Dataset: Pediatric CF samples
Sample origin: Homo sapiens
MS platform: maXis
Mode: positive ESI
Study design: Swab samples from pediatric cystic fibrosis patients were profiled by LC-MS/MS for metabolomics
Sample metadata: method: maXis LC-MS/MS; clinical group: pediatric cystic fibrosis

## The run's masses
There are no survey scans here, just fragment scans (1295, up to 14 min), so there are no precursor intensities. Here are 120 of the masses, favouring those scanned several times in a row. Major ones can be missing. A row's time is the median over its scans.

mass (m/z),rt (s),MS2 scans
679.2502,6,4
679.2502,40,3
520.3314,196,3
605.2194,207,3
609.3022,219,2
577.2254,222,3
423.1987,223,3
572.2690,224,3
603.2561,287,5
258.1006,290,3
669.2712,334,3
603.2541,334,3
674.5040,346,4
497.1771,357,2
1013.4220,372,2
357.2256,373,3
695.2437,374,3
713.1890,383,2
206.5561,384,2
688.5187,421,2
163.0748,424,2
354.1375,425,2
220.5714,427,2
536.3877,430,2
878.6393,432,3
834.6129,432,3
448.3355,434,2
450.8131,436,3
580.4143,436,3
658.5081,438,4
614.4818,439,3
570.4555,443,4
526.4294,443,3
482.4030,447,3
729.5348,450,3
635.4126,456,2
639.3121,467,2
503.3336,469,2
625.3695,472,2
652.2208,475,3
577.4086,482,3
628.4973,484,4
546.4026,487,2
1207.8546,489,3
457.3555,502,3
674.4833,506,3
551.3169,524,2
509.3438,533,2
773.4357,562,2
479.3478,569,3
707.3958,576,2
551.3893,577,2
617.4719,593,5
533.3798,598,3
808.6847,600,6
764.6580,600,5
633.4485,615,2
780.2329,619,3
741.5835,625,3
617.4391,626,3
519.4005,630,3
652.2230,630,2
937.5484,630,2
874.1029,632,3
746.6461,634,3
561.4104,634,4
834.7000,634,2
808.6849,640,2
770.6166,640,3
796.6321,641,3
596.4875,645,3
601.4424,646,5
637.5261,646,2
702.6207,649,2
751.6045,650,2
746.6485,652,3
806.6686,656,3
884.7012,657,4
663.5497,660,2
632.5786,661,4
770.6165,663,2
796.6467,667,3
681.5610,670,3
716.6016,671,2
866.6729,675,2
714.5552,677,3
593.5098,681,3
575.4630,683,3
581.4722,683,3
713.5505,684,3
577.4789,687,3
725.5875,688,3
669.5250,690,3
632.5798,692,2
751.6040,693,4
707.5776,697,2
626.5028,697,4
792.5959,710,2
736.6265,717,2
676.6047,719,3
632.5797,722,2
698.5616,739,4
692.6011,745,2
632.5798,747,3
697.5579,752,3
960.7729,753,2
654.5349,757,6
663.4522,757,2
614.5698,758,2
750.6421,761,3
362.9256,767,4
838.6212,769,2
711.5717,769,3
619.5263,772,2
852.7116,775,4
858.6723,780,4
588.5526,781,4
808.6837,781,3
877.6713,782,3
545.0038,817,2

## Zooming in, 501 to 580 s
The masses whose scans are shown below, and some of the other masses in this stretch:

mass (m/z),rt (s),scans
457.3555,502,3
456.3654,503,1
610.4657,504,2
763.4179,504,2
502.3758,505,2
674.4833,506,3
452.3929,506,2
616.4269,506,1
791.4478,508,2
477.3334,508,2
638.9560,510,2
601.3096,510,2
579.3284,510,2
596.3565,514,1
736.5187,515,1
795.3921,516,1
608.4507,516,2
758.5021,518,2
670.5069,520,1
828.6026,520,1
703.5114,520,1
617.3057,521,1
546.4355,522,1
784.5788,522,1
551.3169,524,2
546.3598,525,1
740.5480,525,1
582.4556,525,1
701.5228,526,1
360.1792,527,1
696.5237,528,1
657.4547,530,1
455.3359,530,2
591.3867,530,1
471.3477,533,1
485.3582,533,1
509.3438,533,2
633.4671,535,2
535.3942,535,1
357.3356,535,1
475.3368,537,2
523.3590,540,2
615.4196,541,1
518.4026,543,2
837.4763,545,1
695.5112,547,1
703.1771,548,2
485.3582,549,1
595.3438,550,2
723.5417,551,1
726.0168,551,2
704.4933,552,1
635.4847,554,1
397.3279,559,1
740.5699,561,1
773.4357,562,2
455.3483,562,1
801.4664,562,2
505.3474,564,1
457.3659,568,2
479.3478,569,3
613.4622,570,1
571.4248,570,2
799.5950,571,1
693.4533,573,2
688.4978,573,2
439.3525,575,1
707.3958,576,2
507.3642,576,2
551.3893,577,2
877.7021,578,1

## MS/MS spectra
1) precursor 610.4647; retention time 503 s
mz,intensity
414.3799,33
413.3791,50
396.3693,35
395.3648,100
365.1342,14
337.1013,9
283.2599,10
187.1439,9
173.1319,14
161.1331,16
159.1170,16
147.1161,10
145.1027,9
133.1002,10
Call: Composition C35H64NO7+; not identified further. A better scan would help confirm this.

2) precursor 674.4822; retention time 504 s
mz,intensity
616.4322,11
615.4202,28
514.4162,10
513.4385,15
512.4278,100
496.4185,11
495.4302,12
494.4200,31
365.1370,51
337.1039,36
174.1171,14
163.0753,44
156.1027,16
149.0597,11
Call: Probably HexCer 30:2;O4, C36H67NO10, as [M+H]+.

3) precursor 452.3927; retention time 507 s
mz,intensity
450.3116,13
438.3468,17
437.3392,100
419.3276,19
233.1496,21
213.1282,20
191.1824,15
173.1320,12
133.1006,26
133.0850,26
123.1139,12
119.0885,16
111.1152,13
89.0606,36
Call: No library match. No formula scored well. Low-mass fragments fit 173.1320 C13H17+, 133.1006 C10H13+.

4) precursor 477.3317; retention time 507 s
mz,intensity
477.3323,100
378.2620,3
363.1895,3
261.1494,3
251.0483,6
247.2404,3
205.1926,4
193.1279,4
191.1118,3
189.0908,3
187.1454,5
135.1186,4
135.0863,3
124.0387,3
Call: Ion formula probably C30H46NaO3+.

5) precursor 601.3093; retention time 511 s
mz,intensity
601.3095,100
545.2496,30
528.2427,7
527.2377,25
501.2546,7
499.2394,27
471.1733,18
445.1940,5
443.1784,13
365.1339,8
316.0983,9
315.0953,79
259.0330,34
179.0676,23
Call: C28H51NaO10P+; most likely C28H51O10P as [M+Na]+. No structure assigned. Confidence 0.84.
Peak formulas, by exact mass: m/z 179.0676 C8H12NaO3+; m/z 259.0330 C8H13NaO6P+; m/z 315.0953 C12H21NaO6P+; m/z 443.1784 C19H33NaO8P+ (loss of C9H18O2); m/z 445.1940 C19H35NaO8P+ (loss of C9H16O2); m/z 471.1733 C20H33NaO9P+ (loss of C8H18O); m/z 499.2394 C23H41NaO8P+ (loss of C5H10O2); m/z 527.2377 C24H41NaO9P+ (loss of C4H10O); m/z 545.2496 C24H43NaO10P+ (loss of C4H8); m/z 601.3095 C28H51NaO10P+ (precursor)

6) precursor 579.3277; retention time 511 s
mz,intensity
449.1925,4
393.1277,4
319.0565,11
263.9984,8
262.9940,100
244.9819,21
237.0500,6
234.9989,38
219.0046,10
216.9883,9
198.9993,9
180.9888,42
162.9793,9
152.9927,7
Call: Appears at about the same time as scan 5, and together they fit one molecule, C28H51O10P, as [M+Na]+ there and [M+H]+ here. So this ion is probably C28H52O10P+.
Peak formulas, by exact mass: m/z 162.9793 C4H4O5P+; m/z 180.9888 C4H6O6P+; m/z 198.9993 C4H8O7P+; m/z 216.9883 C7H6O6P+; m/z 219.0046 C7H8O6P+; m/z 234.9989 C7H8O7P+; m/z 262.9940 C8H8O8P+

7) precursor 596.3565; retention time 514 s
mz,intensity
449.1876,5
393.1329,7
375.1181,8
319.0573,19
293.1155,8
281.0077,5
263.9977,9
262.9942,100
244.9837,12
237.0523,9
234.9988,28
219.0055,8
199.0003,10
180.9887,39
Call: Appears at about the same time as scan 5, and together they fit one molecule, C28H51O10P, as [M+Na]+ there and [M+NH4]+ here. That would make the ion C28H55NO10P+.
Peak formulas, by exact mass: m/z 180.9887 C4H6O6P+; m/z 199.0003 C4H8O7P+; m/z 219.0055 C7H8O6P+; m/z 234.9988 C7H8O7P+; m/z 237.0523 C8H14O6P+; m/z 244.9837 C8H6O7P+; m/z 262.9942 C8H8O8P+; m/z 319.0573 C12H16O8P+

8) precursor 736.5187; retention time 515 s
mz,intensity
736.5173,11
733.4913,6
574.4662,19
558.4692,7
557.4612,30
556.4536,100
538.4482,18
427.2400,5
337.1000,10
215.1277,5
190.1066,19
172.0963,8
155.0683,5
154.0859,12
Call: C38H74NO12+; most likely C38H73NO12 as [M+H]+. No structure assigned. Confidence 0.77.
Possible structures for C38H73NO12 [M+H]+ (probability): CCCCCCCCCCCCCCCCCCCCCCC(O)C(=O)NC(COC1OC(CO)C(O)C(O)C1O)C(O)C(O)CCCC(=O)O (in silico), p=0.13; none of these, p=0.87
Peak formulas, by exact mass: m/z 154.0859 C8H12NO2+; m/z 172.0963 C8H14NO3+; m/z 190.1066 C8H16NO4+; m/z 215.1277 C11H19O4+; m/z 556.4536 C32H62NO6+ (loss of C6H12O6); m/z 558.4692 C32H64NO6+ (loss of C6H10O6); m/z 574.4662 C32H64NO7+ (loss of C6H10O5); m/z 736.5173 C38H74NO12+ (precursor)

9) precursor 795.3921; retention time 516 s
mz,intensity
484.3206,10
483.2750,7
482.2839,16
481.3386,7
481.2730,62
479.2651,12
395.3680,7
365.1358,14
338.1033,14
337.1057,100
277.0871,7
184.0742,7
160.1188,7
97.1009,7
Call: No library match. No formula scored well. Low-mass fragments fit 97.1009 C7H13+.

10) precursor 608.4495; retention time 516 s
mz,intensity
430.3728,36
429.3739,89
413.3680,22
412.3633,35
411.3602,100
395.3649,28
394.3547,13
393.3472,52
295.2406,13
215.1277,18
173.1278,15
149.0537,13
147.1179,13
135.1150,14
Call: Ion formula probably C35H62NO7+. A better scan would help confirm this.

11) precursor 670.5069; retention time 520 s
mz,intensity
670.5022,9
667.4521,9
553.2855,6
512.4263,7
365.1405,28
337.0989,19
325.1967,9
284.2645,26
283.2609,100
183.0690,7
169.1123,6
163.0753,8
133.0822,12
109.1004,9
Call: [M+NH4]+ of C34H68O11; a weak lead is CCCCCCCCCCCCCCCC(=O)OCCOCCOCCOCCOCCOCCOCCOCCOCCO or something close to it. Confidence 0.65. Class: Fatty Acyls. A better scan would help confirm this.
Peak formulas, by exact mass: m/z 109.1004 C8H13+; m/z 163.0753 C10H11O2+; m/z 283.2609 C18H35O2+; m/z 670.5022 C34H72NO11+ (precursor)

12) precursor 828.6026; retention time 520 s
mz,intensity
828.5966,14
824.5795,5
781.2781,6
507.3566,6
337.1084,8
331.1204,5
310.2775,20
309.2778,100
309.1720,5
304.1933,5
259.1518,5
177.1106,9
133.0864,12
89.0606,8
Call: [M+NH4]+ of C42H82O14; a weak lead is CCCCCCCCC=CCCCCCCCC(=O)OCCOCCOCCOCCOCCOCCOCCOCCOCCOCCOCCOCCO or something close to it. A better scan would help confirm this. Confidence 0.52.
Peak formulas, by exact mass: m/z 133.0864 C6H13O3+; m/z 177.1106 C8H17O4+; m/z 309.2778 C20H37O2+; m/z 828.5966 C42H86NO14+ (precursor)

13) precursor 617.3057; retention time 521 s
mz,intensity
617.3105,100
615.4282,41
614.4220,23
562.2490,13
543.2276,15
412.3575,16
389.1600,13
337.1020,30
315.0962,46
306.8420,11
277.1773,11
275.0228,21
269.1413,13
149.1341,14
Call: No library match. No formula scored well.

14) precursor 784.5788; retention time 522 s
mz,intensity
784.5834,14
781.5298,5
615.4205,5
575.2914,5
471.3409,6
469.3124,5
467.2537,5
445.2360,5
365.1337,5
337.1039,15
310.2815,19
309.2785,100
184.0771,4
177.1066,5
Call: C40H82NO13+; most likely C40H78O13 as [M+NH4]+. No structure assigned. A better scan would help confirm this. Confidence 0.75.
Possible structures for C40H78O13 [M+NH4]+ (probability): CCCCCCCCC=CCCCCCCCC(=O)OCCOCCOCCOCCOCCOCCOCCOCCOCCOCCOCCO (in silico), p=0.13; none of these, p=0.87
Peak formulas, by exact mass: m/z 309.2785 C20H37O2+; m/z 784.5834 C40H82NO13+ (precursor)

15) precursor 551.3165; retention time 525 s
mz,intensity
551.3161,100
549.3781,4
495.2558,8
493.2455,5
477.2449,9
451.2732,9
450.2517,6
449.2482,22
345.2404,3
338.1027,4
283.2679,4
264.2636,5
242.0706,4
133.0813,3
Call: C28H48NaO9+; most likely C28H48O9 as [M+Na]+. No structure assigned. This ion alone may not settle the call. Confidence 0.80.
Peak formulas, by exact mass: m/z 449.2482 C23H38NaO7+ (loss of C5H10O2); m/z 477.2449 C24H38NaO8+ (loss of C4H10O); m/z 495.2558 C24H40NaO9+ (loss of C4H8); m/z 551.3161 C28H48NaO9+ (precursor)

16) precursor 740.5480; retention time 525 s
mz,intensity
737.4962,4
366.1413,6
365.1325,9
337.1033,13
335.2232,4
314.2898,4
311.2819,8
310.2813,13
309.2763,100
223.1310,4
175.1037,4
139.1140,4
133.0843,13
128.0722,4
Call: Ion formula probably C38H78NO12+. A better scan would help confirm this. Confidence 0.79.
Peak formulas, by exact mass: m/z 309.2763 C20H37O2+

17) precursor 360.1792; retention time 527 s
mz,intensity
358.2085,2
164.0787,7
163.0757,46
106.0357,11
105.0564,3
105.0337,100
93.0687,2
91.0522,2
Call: Likely Di(propylene glycol) dibenzoate, CC(COCC(C)OC(=O)c1ccccc1)OC(=O)c1ccccc1 or a close isomer (C20H22O5, [M+NH4]+). Confidence 0.81. Class: Benzene and substituted derivatives.
Possible structures for C20H22O5 [M+NH4]+ (probability): Di(propylene glycol) dibenzoate, CC(COCC(C)OC(=O)c1ccccc1)OC(=O)c1ccccc1, p=0.31; 2-(2-benzoyloxypropoxy)propyl benzoate, CC(COC(=O)c1ccccc1)OCC(C)OC(=O)c1ccccc1, p=0.14; 2-(1-benzoyloxypropan-2-yloxy)propyl benzoate, CC(COC(=O)c1ccccc1)OC(C)COC(=O)c1ccccc1, p=0.06; 3-(3-benzoyloxypropoxy)propyl benzoate, O=C(OCCCOCCCOC(=O)c1ccccc1)c1ccccc1, p=0.04; none of these, p=0.45
Peak formulas, by exact mass: m/z 105.0337 C7H5O+; m/z 163.0757 C10H11O2+ (loss of C10H15NO3)

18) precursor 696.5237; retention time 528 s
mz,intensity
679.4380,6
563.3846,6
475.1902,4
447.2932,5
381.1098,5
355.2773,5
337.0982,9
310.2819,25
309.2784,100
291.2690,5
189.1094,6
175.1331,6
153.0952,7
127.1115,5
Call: Ion formula probably C36H74NO11+. Confidence 0.57.
Possible structures for C36H70O11 [M+NH4]+ (probability): CCCCCCCCC=CCCCCCCCC(=O)OCCOCCOCCOCCOCCOCCOCCOCCOCCO, p=0.20; none of these, p=0.80
Peak formulas, by exact mass: m/z 127.1115 C8H15O+; m/z 175.1331 C9H19O3+; m/z 309.2784 C20H37O2+

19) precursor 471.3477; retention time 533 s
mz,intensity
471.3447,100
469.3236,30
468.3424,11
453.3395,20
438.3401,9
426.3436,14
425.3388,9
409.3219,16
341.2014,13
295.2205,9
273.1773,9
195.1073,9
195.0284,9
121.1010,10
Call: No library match. No formula scored well. Low-mass fragments fit 121.1010 C9H13+.

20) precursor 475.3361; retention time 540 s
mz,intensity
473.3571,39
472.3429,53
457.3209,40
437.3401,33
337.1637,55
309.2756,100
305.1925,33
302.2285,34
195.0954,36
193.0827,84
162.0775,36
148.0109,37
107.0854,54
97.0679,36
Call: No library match. No formula scored well. Low-mass fragments fit 107.0854 C8H11+.

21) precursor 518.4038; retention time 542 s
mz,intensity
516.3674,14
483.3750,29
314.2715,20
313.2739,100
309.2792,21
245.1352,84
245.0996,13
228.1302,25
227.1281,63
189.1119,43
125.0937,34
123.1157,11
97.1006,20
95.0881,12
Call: Ion formula probably C28H56NO7+. A better scan would help confirm this. Confidence 0.80.
Peak formulas, by exact mass: m/z 97.1006 C7H13+; m/z 123.1157 C9H15+; m/z 189.1119 C9H17O4+; m/z 227.1281 C12H19O4+; m/z 309.2792 C20H37O2+; m/z 313.2739 C19H37O3+

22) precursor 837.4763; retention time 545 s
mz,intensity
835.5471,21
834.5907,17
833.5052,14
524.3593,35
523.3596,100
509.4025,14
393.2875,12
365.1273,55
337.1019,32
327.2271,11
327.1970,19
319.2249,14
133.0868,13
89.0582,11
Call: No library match. No formula scored well.

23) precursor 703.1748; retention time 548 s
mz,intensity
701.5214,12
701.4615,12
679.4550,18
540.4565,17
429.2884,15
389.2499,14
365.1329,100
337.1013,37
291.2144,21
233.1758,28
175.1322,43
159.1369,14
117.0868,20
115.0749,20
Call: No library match. Candidate ion formulas, none certain: C32H37BrFN4O8+ 0.88; C35H31N2O14+ 0.10. Top candidate: [M+H]+ of C32H36BrFN4O8. Assuming C32H37BrFN4O8+: peaks explained: 429.2884 C29H37N2O+, 175.1322 C9H19O3+, 159.1369 C9H19O2+, 115.0749 C6H11O2+.

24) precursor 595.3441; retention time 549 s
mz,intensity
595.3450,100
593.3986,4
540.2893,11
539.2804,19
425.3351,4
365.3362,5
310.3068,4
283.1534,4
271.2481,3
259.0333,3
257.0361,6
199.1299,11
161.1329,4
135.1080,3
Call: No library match. No formula scored well. Mass differences fit C4H8 to 539.2804.

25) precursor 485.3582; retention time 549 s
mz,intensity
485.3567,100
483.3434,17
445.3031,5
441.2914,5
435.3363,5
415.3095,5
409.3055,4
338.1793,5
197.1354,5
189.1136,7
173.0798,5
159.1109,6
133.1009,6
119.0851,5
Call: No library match. No formula scored well. Low-mass fragments fit 133.1009 C10H13+, 119.0851 C9H11+.

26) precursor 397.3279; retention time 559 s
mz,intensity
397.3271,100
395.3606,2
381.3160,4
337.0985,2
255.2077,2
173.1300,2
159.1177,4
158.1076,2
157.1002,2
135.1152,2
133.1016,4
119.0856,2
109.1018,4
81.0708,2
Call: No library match. No formula scored well. Low-mass fragments fit 157.1002 C12H13+, 133.1016 C10H13+, 119.0856 C9H11+.

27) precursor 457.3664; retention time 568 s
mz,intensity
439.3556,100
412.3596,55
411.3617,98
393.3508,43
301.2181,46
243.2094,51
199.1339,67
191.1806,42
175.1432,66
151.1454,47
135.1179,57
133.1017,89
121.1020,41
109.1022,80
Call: Composition C30H49O3+; not identified further.

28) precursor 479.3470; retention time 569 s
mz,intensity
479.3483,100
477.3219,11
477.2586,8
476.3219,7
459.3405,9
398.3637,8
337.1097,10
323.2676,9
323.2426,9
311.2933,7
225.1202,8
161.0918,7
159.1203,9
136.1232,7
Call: Composition C30H48NaO3+; not identified further. This ion alone may not settle the call.

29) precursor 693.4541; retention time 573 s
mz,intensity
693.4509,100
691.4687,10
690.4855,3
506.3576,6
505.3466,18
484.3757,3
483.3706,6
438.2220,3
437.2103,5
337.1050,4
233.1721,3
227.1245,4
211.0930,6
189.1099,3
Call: Ion formula probably C37H66NaO10+.
Peak formulas, by exact mass: m/z 211.0930 C9H16NaO4+; m/z 227.1245 C10H20NaO4+; m/z 438.2220 C21H35NaO8+•; m/z 505.3466 C28H50NaO6+ (loss of C9H16O4); m/z 693.4509 C37H66NaO10+ (precursor)

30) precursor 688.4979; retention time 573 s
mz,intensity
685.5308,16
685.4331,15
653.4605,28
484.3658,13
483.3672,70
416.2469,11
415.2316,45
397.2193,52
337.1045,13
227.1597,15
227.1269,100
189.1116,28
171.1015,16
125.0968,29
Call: Ion formula probably C37H70NO10+.
Peak formulas, by exact mass: m/z 171.1015 C9H15O3+; m/z 189.1116 C9H17O4+; m/z 227.1269 C12H19O4+; m/z 415.2316 C21H35O8+; m/z 416.2469 C17H38NO10+; m/z 483.3672 C28H51O6+; m/z 653.4605 C37H65O9+ (loss of H2O + NH3)

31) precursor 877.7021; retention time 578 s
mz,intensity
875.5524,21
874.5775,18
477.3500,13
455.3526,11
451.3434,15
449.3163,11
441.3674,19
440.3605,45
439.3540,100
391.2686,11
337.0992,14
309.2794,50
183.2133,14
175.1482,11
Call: Ion formula probably C60H93O4+. This ion alone may not settle the call.

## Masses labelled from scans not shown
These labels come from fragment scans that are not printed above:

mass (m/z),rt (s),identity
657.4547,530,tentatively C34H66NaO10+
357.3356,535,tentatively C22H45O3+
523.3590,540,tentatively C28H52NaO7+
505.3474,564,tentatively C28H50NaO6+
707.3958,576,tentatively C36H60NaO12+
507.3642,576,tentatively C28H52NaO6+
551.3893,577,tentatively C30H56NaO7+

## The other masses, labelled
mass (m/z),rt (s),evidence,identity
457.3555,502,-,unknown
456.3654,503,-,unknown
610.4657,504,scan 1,probably C35H64NO7+
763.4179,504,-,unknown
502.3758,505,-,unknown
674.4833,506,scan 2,"likely HexCer 30:2;O4, C36H67NO10 [M+H]+"
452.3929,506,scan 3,unknown
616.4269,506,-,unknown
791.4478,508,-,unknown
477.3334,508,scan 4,tentatively C30H46NaO3+
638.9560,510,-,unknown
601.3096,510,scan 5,probably C28H51O10P [M+Na]+
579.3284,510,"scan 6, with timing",probably [M+H]+ of the molecule that gives 601.3096 (C28H51O10P)
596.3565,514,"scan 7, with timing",probably [M+NH4]+ of the molecule that gives 601.3096 (C28H51O10P)
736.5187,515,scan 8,probably C38H73NO12 [M+H]+
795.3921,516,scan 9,unknown
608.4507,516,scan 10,tentatively C35H62NO7+
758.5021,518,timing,probably [M+Na]+ of the molecule that gives 736.5187 (C38H73NO12)
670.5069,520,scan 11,"tentatively CCCCCCCCCCCCCCCC(=O)OCCOCCOCCOCCOCCOCCOCCOCCOCCO or an isomer, C34H68O11 [M+NH4]+, usually a lab contaminant"
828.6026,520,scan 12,"tentatively CCCCCCCCC=CCCCCCCCC(=O)OCCOCCOCCOCCOCCOCCOCCOCCOCCOCCOCCOCCO or an isomer, C42H82O14 [M+NH4]+, usually a lab contaminant"
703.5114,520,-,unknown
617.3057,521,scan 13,unknown
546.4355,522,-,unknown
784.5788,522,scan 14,probably C40H78O13 [M+NH4]+
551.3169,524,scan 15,probably C28H48O9 [M+Na]+
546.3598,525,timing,probably [M+NH4]+ of the molecule that gives 551.3169 (C28H48O9)
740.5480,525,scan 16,tentatively C38H78NO12+
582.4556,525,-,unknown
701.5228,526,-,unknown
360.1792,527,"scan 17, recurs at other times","likely Di(propylene glycol) dibenzoate or an isomer, C20H22O5 [M+NH4]+, usually a lab contaminant (perhaps background, or a peak's tail)"
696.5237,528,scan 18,tentatively C36H74NO11+
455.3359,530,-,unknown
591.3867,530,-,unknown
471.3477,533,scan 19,unknown
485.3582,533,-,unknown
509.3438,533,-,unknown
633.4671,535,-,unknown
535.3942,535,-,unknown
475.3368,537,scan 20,unknown
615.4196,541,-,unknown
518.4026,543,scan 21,tentatively C28H56NO7+
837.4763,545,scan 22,unknown
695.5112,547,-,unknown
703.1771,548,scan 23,unknown
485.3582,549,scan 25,unknown
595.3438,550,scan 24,unknown
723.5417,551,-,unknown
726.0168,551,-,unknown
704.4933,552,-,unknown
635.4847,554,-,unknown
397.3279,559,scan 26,unknown
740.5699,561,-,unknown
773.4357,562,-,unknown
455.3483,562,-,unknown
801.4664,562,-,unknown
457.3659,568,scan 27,probably C30H49O3+
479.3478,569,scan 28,probably C30H48NaO3+
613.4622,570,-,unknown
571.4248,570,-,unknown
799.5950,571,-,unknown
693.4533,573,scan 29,tentatively C37H66NaO10+
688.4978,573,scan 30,tentatively C37H70NO10+
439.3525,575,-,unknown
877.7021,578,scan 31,tentatively C60H93O4+

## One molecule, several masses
- At 510 s, 3 masses probably come from one molecule, C28H51O10P: 601.3096 [M+Na]+, 579.3284 [M+H]+ and 596.3565 [M+NH4]+.
- At 515 s, 2 masses probably come from one molecule, C38H73NO12: 736.5187 [M+H]+ and 758.5021 [M+Na]+.
- At 524 s, 2 masses probably come from one molecule, C28H48O9: 551.3169 [M+Na]+ and 546.3598 [M+NH4]+.